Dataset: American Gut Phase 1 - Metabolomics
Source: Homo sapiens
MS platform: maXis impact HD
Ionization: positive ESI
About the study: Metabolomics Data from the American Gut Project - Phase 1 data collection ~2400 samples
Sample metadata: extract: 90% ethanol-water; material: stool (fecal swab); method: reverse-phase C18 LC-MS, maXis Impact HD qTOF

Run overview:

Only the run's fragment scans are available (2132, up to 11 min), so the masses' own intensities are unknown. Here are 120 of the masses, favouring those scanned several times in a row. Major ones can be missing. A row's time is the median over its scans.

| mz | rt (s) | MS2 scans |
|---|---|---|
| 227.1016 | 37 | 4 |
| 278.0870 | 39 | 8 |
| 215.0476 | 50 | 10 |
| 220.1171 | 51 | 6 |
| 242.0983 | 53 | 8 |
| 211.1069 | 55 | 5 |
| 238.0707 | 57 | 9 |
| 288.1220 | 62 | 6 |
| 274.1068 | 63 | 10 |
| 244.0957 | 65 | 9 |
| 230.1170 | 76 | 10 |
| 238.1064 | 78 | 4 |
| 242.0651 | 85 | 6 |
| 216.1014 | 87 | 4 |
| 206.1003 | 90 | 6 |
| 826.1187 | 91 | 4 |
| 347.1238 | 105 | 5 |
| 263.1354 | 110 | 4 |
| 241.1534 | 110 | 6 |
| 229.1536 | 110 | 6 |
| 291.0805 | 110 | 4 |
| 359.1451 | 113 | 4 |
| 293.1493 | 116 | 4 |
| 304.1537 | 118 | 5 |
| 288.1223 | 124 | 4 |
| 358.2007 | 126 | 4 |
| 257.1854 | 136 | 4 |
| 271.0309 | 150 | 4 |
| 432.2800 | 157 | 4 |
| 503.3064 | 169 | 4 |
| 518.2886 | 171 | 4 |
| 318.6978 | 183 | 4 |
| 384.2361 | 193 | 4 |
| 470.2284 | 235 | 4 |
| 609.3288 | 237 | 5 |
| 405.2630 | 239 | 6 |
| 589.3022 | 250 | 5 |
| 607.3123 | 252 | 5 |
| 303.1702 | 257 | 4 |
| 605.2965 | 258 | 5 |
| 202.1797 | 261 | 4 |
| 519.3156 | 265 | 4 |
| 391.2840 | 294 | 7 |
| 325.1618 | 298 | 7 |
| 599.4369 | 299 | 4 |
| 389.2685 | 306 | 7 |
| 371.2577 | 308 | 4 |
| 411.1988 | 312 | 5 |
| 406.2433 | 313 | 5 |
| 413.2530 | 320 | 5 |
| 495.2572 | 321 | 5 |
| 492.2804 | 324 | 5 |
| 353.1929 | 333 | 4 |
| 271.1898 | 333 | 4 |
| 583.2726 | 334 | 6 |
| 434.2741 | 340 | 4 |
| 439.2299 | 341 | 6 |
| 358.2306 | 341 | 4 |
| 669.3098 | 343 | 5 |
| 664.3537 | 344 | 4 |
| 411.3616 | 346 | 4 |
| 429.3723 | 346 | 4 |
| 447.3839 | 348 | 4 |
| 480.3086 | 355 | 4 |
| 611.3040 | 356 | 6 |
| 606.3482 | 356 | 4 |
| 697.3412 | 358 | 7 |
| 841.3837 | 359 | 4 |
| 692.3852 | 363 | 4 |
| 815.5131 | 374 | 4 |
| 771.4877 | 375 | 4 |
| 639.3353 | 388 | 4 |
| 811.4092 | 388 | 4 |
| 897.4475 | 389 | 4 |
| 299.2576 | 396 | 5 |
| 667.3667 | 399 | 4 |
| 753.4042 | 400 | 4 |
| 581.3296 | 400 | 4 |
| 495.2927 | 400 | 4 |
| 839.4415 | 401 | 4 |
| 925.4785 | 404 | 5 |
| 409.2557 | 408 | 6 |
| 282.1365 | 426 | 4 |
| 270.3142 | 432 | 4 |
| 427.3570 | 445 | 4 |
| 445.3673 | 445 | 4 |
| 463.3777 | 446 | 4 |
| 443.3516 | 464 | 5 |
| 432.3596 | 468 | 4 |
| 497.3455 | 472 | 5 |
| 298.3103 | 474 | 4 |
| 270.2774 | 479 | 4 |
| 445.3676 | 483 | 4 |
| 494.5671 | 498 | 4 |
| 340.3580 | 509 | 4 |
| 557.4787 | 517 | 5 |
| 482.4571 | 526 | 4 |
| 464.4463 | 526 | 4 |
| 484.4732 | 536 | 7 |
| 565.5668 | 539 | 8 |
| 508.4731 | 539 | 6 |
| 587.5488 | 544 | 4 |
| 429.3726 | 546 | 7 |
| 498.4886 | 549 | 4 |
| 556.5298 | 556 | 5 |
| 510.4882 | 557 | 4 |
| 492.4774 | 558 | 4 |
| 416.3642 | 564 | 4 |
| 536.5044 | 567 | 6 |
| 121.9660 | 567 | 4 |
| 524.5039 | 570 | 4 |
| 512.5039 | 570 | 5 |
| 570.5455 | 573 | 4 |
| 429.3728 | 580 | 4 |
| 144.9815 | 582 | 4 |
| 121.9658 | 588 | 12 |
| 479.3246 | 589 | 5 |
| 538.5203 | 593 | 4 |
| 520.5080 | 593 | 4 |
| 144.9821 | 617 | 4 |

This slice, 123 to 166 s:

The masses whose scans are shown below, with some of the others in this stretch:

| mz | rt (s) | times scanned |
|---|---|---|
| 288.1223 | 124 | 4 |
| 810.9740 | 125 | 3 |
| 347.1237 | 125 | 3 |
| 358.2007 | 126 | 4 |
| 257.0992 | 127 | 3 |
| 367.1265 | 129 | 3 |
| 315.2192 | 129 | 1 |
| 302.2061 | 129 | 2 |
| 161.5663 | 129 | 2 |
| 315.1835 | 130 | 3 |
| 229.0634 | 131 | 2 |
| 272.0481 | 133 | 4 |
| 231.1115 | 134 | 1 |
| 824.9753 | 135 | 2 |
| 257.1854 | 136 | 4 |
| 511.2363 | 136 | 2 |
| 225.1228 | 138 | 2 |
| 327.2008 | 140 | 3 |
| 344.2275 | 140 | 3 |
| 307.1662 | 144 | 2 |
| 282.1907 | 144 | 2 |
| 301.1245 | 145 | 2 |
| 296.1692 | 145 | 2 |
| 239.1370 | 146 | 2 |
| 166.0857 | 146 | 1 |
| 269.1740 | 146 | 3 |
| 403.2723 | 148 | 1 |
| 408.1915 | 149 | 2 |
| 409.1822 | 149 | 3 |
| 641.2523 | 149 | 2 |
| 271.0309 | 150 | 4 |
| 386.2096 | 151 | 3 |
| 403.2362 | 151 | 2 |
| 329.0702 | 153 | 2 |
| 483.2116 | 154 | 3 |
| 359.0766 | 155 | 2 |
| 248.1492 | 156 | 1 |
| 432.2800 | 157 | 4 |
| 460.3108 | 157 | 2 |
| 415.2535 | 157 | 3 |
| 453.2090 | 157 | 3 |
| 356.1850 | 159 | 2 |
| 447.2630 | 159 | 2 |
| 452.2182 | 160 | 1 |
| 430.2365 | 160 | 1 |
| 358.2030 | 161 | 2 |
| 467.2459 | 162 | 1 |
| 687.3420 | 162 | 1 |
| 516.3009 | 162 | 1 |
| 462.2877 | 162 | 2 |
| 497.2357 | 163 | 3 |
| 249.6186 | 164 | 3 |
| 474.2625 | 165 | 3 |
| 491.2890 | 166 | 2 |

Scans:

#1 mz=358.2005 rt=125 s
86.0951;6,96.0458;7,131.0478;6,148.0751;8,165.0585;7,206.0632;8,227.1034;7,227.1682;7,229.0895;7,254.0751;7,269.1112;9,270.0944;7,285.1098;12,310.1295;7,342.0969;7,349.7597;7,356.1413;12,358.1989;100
Tentative composition C21H28NO4+. This scan alone may not settle the call.

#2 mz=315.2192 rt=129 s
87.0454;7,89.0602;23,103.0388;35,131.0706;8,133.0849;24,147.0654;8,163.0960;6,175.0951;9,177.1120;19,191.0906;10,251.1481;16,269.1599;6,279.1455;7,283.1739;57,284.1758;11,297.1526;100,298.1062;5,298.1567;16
Small ions: 103.0388 C4H7O3+, 89.0602 C4H9O2+. Often a marker: 89.0602 (polyethylene glycol unit); isomers are possible.

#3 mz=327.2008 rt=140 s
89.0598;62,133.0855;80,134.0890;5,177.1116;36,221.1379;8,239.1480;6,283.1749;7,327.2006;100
The ion is C14H31O8+. Class: Organooxygen compounds.
Annotated peaks: 89.0598 C4H9O2+; 133.0855 C6H13O3+ (loss of C8H18O5); 177.1116 C8H17O4+ (loss of C6H14O4); 221.1379 C10H21O5+ (loss of C4H10O3); 239.1480 C10H23O6+ (loss of C4H8O2); 283.1749 C12H27O7+ (loss of C2H4O); 327.2006 C14H31O8+ (precursor)

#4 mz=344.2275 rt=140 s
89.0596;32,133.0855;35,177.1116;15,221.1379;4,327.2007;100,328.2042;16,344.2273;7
[M+NH4]+ of C14H30O8: heptaethylene glycol, OCCOCCOCCOCCOCCOCCOCCO. Class: Organooxygen compounds.
Candidates for C14H30O8 [M+NH4]+, with the chance of each: heptaethylene glycol, OCCOCCOCCOCCOCCOCCOCCO, p=0.97; not listed, p=0.03
Annotated peaks: 89.0596 C4H9O2+ from *CCOCCO; 133.0855 C6H13O3+ from *CCOCCOCCO; 177.1116 C8H17O4+ from *CCOCCOCCOCCO; 327.2007 C14H31O8+ (loss of NH3); 344.2273 C14H34NO8+ (precursor)

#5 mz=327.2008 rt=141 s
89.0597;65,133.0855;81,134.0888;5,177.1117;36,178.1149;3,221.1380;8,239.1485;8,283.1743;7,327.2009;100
Appears at about the same time as scan 4, and the two masses fit one molecule, C14H30O8, as [M+NH4]+ there and [M+H]+ here. The ion is then C14H31O8+.
Annotated peaks: 89.0597 C4H9O2+; 133.0855 C6H13O3+ (loss of C8H18O5); 177.1117 C8H17O4+ (loss of C6H14O4); 221.1380 C10H21O5+ (loss of C4H10O3); 239.1485 C10H23O6+ (loss of C4H8O2); 283.1743 C12H27O7+ (loss of C2H4O); 327.2009 C14H31O8+ (precursor)

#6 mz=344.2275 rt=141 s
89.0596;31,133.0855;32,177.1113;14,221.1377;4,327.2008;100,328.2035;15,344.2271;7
[M+NH4]+ of C14H30O8: heptaethylene glycol, OCCOCCOCCOCCOCCOCCOCCO. Class: Organooxygen compounds.
Candidates for C14H30O8 [M+NH4]+, with the chance of each: heptaethylene glycol, OCCOCCOCCOCCOCCOCCOCCO, p=0.97; not listed, p=0.03
Annotated peaks: 89.0596 C4H9O2+ from *CCOCCO; 133.0855 C6H13O3+ from *CCOCCOCCO; 177.1113 C8H17O4+ from *CCOCCOCCOCCO; 327.2008 C14H31O8+ (loss of NH3); 344.2271 C14H34NO8+ (precursor)

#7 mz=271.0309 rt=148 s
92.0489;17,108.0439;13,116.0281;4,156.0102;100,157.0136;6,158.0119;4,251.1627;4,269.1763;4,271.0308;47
[M+H]+ of C9H10N4O2S2: sulfamethizole, Cc1nnc(NS(=O)(=O)c2ccc(N)cc2)s1. Class: Benzene and substituted derivatives.
Candidates for C9H10N4O2S2 [M+H]+, with the chance of each: sulfamethizole, Cc1nnc(NS(=O)(=O)c2ccc(N)cc2)s1, p=0.91; not listed, p=0.09
Annotated peaks: 92.0489 C6H6N+ from *c1ccc(N)cc1; 108.0439 C6H6NO+ (loss of C3H5N3OS2); 116.0281 C3H6N3S+ (loss of C6H5NO2S); 156.0102 C6H6NO2S+ from *S(=O)(=O)c1ccc(N)cc1; 271.0308 C9H11N4O2S2+ (precursor)

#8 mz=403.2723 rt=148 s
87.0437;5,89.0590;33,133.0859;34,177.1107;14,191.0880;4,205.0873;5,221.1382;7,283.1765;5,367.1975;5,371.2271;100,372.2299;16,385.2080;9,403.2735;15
Small ions: 133.0859 C6H13O3+, 89.0590 C4H9O2+. Often a marker: 133.0859 (polyethylene glycol unit), 89.0590 (polyethylene glycol unit); isomers are possible.

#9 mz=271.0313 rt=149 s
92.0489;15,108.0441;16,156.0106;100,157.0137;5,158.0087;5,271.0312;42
[M+H]+, C9H10N4O2S2, Cc1nnc(NS(=O)(=O)c2ccc(N)cc2)s1, sulfamethizole [level 2]. (Benzenoids / Benzene and substituted derivatives).
Annotated peaks: 92.0489 C6H6N+ from *c1ccc(N)cc1; 108.0441 C6H6NO+ (loss of C3H5N3OS2); 156.0106 C6H6NO2S+ from *S(=O)(=O)c1ccc(N)cc1; 158.0087 C6H8NS2+ (loss of C3H3N3O2); 271.0312 C9H11N4O2S2+ (precursor)

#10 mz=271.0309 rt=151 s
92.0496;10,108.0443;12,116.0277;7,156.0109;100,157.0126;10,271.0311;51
Level 2: sulfamethizole | C9H10N4O2S2 | [M+H]+ | Cc1nnc(NS(=O)(=O)c2ccc(N)cc2)s1. Compound class: Benzenoids > Benzene and substituted derivatives.
Annotated peaks: 92.0496 C6H6N+ from *c1ccc(N)cc1; 108.0443 C6H6NO+ (loss of C3H5N3OS2); 116.0277 C3H6N3S+ (loss of C6H5NO2S); 156.0109 C6H6NO2S+ from *S(=O)(=O)c1ccc(N)cc1; 271.0311 C9H11N4O2S2+ (precursor)

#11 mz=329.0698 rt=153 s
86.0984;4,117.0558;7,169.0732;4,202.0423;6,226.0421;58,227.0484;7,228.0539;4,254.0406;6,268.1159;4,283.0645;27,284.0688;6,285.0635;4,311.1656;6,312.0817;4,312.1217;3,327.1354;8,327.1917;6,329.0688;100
C15H13N4O3S+; most likely C15H12N4O3S as [M+H]+. No structure assigned.
Candidates for C15H12N4O3S [M+H]+, with the chance of each: Cabbage identification factor 2, O=C(O)CNC(=O)C1CSc2ncc3c4ccccc4nc-3n21, p=0.21; O=C(O)CNC(=O)c1ccc(Nc2ncnc3ccsc23)cc1, p=0.08; not listed, p=0.71
Annotated peaks: 202.0423 C10H8N3S+ (loss of C5H5NO3); 226.0421 C12H8N3S+ (loss of C3H5NO3); 283.0645 C14H11N4OS+ (loss of CH2O2); 329.0688 C15H13N4O3S+ (precursor)

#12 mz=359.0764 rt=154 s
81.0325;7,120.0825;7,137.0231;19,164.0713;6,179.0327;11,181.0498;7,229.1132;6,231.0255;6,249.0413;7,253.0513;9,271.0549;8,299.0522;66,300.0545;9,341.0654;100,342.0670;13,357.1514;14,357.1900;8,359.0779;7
Tentative composition C18H15O8+.
Annotated peaks: 81.0325 C5H5O+; 137.0231 C7H5O3+; 179.0327 C9H7O4+ (loss of C9H8O4); 181.0498 C9H9O4+ (loss of C9H6O4); 341.0654 C18H13O7+ (loss of H2O); 359.0779 C18H15O8+ (precursor)

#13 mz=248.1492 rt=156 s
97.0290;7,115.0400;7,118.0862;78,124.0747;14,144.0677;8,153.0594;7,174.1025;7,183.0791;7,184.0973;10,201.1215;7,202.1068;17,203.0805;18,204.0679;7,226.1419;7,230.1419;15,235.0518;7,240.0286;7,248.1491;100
C11H22NO5+; most likely C11H21NO5 as [M+H]+. No structure assigned.
Annotated peaks: 97.0290 C5H5O2+; 118.0862 C5H12NO2+ (loss of C6H10O3); 124.0747 C7H10NO+; 184.0973 C9H14NO3+; 202.1068 C9H16NO4+ (loss of C2H6O); 248.1491 C11H22NO5+ (precursor)

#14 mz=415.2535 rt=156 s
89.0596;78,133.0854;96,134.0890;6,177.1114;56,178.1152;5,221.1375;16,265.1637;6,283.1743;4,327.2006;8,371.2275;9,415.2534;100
Level 2: Nonaethylene glycol | C18H38O10 | [M+H]+ | OCCOCCOCCOCCOCCOCCOCCOCCOCCO. Belongs to Organooxygen compounds.
Annotated peaks: 89.0596 C4H9O2+ from *CCOCCO; 133.0854 C6H13O3+ from *CCOCCOCCO; 177.1114 C8H17O4+ from *CCOCCOCCOCCO; 221.1375 C10H21O5+ from *CCOCCOCCOCCOCCO; 265.1637 C12H25O6+ from *CCOCCOCCOCCOCCOCCO; 283.1743 C12H27O7+ from *OCCOCCOCCOCCOCCOCCO; 327.2006 C14H31O8+ from *OCCOCCOCCOCCOCCOCCOCCO; 371.2275 C16H35O9+ (loss of C2H4O); 415.2534 C18H39O10+ (precursor)

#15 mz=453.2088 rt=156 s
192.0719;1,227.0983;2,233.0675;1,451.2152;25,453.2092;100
Elutes with scan 14, and the two masses fit one molecule, C18H38O10, as [M+H]+ there and [M+K]+ here. The ion is then C18H38KO10+.

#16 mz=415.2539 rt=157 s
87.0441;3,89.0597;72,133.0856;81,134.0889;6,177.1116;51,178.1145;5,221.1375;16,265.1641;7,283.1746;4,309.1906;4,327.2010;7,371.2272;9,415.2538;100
C18H38O10, seen as [M+H]+. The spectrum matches Nonaethylene glycol, OCCOCCOCCOCCOCCOCCOCCOCCOCCO (MSI level 2). (Organic oxygen compounds > Organooxygen compounds).
Annotated peaks: 87.0441 C4H7O2+; 89.0597 C4H9O2+ from *CCOCCO; 133.0856 C6H13O3+ from *CCOCCOCCO; 177.1116 C8H17O4+ from *CCOCCOCCOCCO; 221.1375 C10H21O5+ from *CCOCCOCCOCCOCCO; 265.1641 C12H25O6+ from *CCOCCOCCOCCOCCOCCO; 283.1746 C12H27O7+ from *OCCOCCOCCOCCOCCOCCO; 309.1906 C14H29O7+ from *CCOCCOCCOCCOCCOCCOCCO; 327.2010 C14H31O8+ from *OCCOCCOCCOCCOCCOCCOCCO; 371.2272 C16H35O9+ (loss of C2H4O); 415.2538 C18H39O10+ (precursor)

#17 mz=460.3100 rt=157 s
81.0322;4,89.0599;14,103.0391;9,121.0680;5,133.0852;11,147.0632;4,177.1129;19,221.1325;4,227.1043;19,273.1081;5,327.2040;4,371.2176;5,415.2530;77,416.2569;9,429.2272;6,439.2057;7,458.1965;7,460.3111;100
Losses from the precursor: C2H7N to 415.2530. Small ions: 103.0391 C4H7O3+, 89.0599 C4H9O2+. Often a marker: 89.0599 (polyethylene glycol unit); isomers are possible.

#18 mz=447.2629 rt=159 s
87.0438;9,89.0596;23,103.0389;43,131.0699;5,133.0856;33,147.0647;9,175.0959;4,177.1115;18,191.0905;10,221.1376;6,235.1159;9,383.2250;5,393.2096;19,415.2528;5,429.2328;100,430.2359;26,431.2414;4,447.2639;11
Small ions: 133.0856 C6H13O3+, 131.0699 C6H11O3+, 103.0389 C4H7O3+, 89.0596 C4H9O2+, 87.0438 C4H7O2+. Often a marker: 133.0856 (polyethylene glycol unit), 89.0596 (polyethylene glycol unit); isomers are possible.

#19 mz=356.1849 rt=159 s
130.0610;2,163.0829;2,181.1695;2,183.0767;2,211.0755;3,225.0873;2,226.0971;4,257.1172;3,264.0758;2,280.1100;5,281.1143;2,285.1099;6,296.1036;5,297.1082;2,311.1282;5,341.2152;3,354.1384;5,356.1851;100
The ion is C21H26NO4+.

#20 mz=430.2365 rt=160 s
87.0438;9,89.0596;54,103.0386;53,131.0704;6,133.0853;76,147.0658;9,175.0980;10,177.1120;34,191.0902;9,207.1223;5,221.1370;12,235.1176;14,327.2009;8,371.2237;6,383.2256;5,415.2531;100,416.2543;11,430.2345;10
Small ions: 131.0704 C6H11O3+, 103.0386 C4H7O3+, 89.0596 C4H9O2+, 87.0438 C4H7O2+. Often a marker: 89.0596 (polyethylene glycol unit); isomers are possible.

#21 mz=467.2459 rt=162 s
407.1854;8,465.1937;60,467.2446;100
Tentative composition C19H40NaO11+. This ion alone may not settle the call.

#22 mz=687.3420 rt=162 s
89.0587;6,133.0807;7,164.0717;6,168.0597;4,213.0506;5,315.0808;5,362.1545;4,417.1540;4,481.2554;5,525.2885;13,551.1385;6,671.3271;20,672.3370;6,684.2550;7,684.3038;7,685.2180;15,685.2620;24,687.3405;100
Tentative composition C28H56NaO17+. This scan alone may not settle the call.

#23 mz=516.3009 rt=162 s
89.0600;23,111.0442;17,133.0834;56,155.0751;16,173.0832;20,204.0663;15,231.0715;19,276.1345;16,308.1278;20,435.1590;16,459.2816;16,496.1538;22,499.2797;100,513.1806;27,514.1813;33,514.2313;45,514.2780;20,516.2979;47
Tentative composition C22H46NO12+. This scan alone may not settle the call.

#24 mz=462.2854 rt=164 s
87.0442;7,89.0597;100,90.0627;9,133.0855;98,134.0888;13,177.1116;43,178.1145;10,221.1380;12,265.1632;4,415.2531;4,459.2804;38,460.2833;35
Small ions: 133.0855 C6H13O3+, 89.0597 C4H9O2+, 87.0442 C4H7O2+. Often a marker: 133.0855 (polyethylene glycol unit), 89.0597 (polyethylene glycol unit); isomers are possible. Candidate ion formulas, none certain: C26H40NO6+ 0.14.

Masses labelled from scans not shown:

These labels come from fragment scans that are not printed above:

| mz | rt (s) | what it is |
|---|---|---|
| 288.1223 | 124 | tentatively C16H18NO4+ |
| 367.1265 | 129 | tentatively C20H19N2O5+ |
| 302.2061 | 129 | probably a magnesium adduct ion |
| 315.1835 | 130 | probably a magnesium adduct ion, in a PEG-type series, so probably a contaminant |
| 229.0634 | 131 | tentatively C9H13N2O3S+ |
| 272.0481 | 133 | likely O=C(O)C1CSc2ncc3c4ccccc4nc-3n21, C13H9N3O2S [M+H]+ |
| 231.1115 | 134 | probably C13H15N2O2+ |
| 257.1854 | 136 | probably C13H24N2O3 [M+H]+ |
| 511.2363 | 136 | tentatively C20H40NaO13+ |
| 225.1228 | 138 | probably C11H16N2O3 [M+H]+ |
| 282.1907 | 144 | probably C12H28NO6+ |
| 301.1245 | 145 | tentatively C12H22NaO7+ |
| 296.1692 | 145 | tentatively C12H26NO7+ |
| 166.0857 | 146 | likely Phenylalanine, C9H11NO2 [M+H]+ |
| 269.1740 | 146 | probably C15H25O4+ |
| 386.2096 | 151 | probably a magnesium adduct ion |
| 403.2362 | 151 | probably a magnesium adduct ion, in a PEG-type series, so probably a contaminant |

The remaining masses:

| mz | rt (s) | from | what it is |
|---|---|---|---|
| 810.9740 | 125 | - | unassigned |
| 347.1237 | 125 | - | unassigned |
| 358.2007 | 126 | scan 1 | tentatively C21H28NO4+ |
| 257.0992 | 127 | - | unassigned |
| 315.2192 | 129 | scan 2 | unassigned |
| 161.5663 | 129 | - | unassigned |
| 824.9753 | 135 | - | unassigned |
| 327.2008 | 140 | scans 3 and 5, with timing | probably [M+H]+ of the molecule that gives 344.2275 (heptaethylene glycol), usually a lab contaminant |
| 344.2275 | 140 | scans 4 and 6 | heptaethylene glycol, C14H30O8 [M+NH4]+, usually a lab contaminant |
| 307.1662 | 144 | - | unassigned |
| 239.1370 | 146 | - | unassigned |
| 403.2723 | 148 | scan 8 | unassigned |
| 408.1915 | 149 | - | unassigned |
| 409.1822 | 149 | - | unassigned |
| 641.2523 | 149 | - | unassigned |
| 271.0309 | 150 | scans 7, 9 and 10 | sulfamethizole, C9H10N4O2S2 [M+H]+, often an added standard |
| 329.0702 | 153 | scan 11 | probably C15H12N4O3S [M+H]+ |
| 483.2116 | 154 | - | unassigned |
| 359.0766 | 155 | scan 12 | tentatively C18H15O8+ |
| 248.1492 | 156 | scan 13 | probably C11H21NO5 [M+H]+ |
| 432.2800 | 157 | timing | probably [M+NH4]+ of the molecule that gives 415.2535 (putatively Nonaethylene glycol), usually a lab contaminant |
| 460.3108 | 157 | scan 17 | unassigned |
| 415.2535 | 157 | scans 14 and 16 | putatively Nonaethylene glycol, C18H38O10 [M+H]+, usually a lab contaminant |
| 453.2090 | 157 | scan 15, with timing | probably [M+K]+ of the molecule that gives 415.2535 (putatively Nonaethylene glycol), usually a lab contaminant |
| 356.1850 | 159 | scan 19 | probably C21H26NO4+ |
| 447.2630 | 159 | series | probably an ethoxylated polymer, in a series 44.026 Da apart in neutral mass |
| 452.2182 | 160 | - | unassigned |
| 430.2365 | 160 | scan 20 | unassigned |
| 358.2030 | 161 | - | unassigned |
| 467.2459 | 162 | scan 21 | tentatively C19H40NaO11+ |
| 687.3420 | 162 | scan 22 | tentatively C28H56NaO17+ |
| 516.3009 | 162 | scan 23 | tentatively C22H46NO12+ |
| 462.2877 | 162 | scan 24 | unassigned |
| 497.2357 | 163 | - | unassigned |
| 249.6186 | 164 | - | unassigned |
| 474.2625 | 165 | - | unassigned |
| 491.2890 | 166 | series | probably an ethoxylated polymer, in a series 44.026 Da apart in neutral mass |

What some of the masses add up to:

- At 140 s, 2 masses probably come from one molecule, heptaethylene glycol (C14H30O8), usually a lab contaminant: 344.2275 [M+NH4]+ and 327.2008 [M+H]+.
- At 157 s, 3 masses probably come from one molecule, putatively Nonaethylene glycol (C18H38O10), usually a lab contaminant: 415.2535 [M+H]+, 432.2800 [M+NH4]+ and 453.2090 [M+K]+.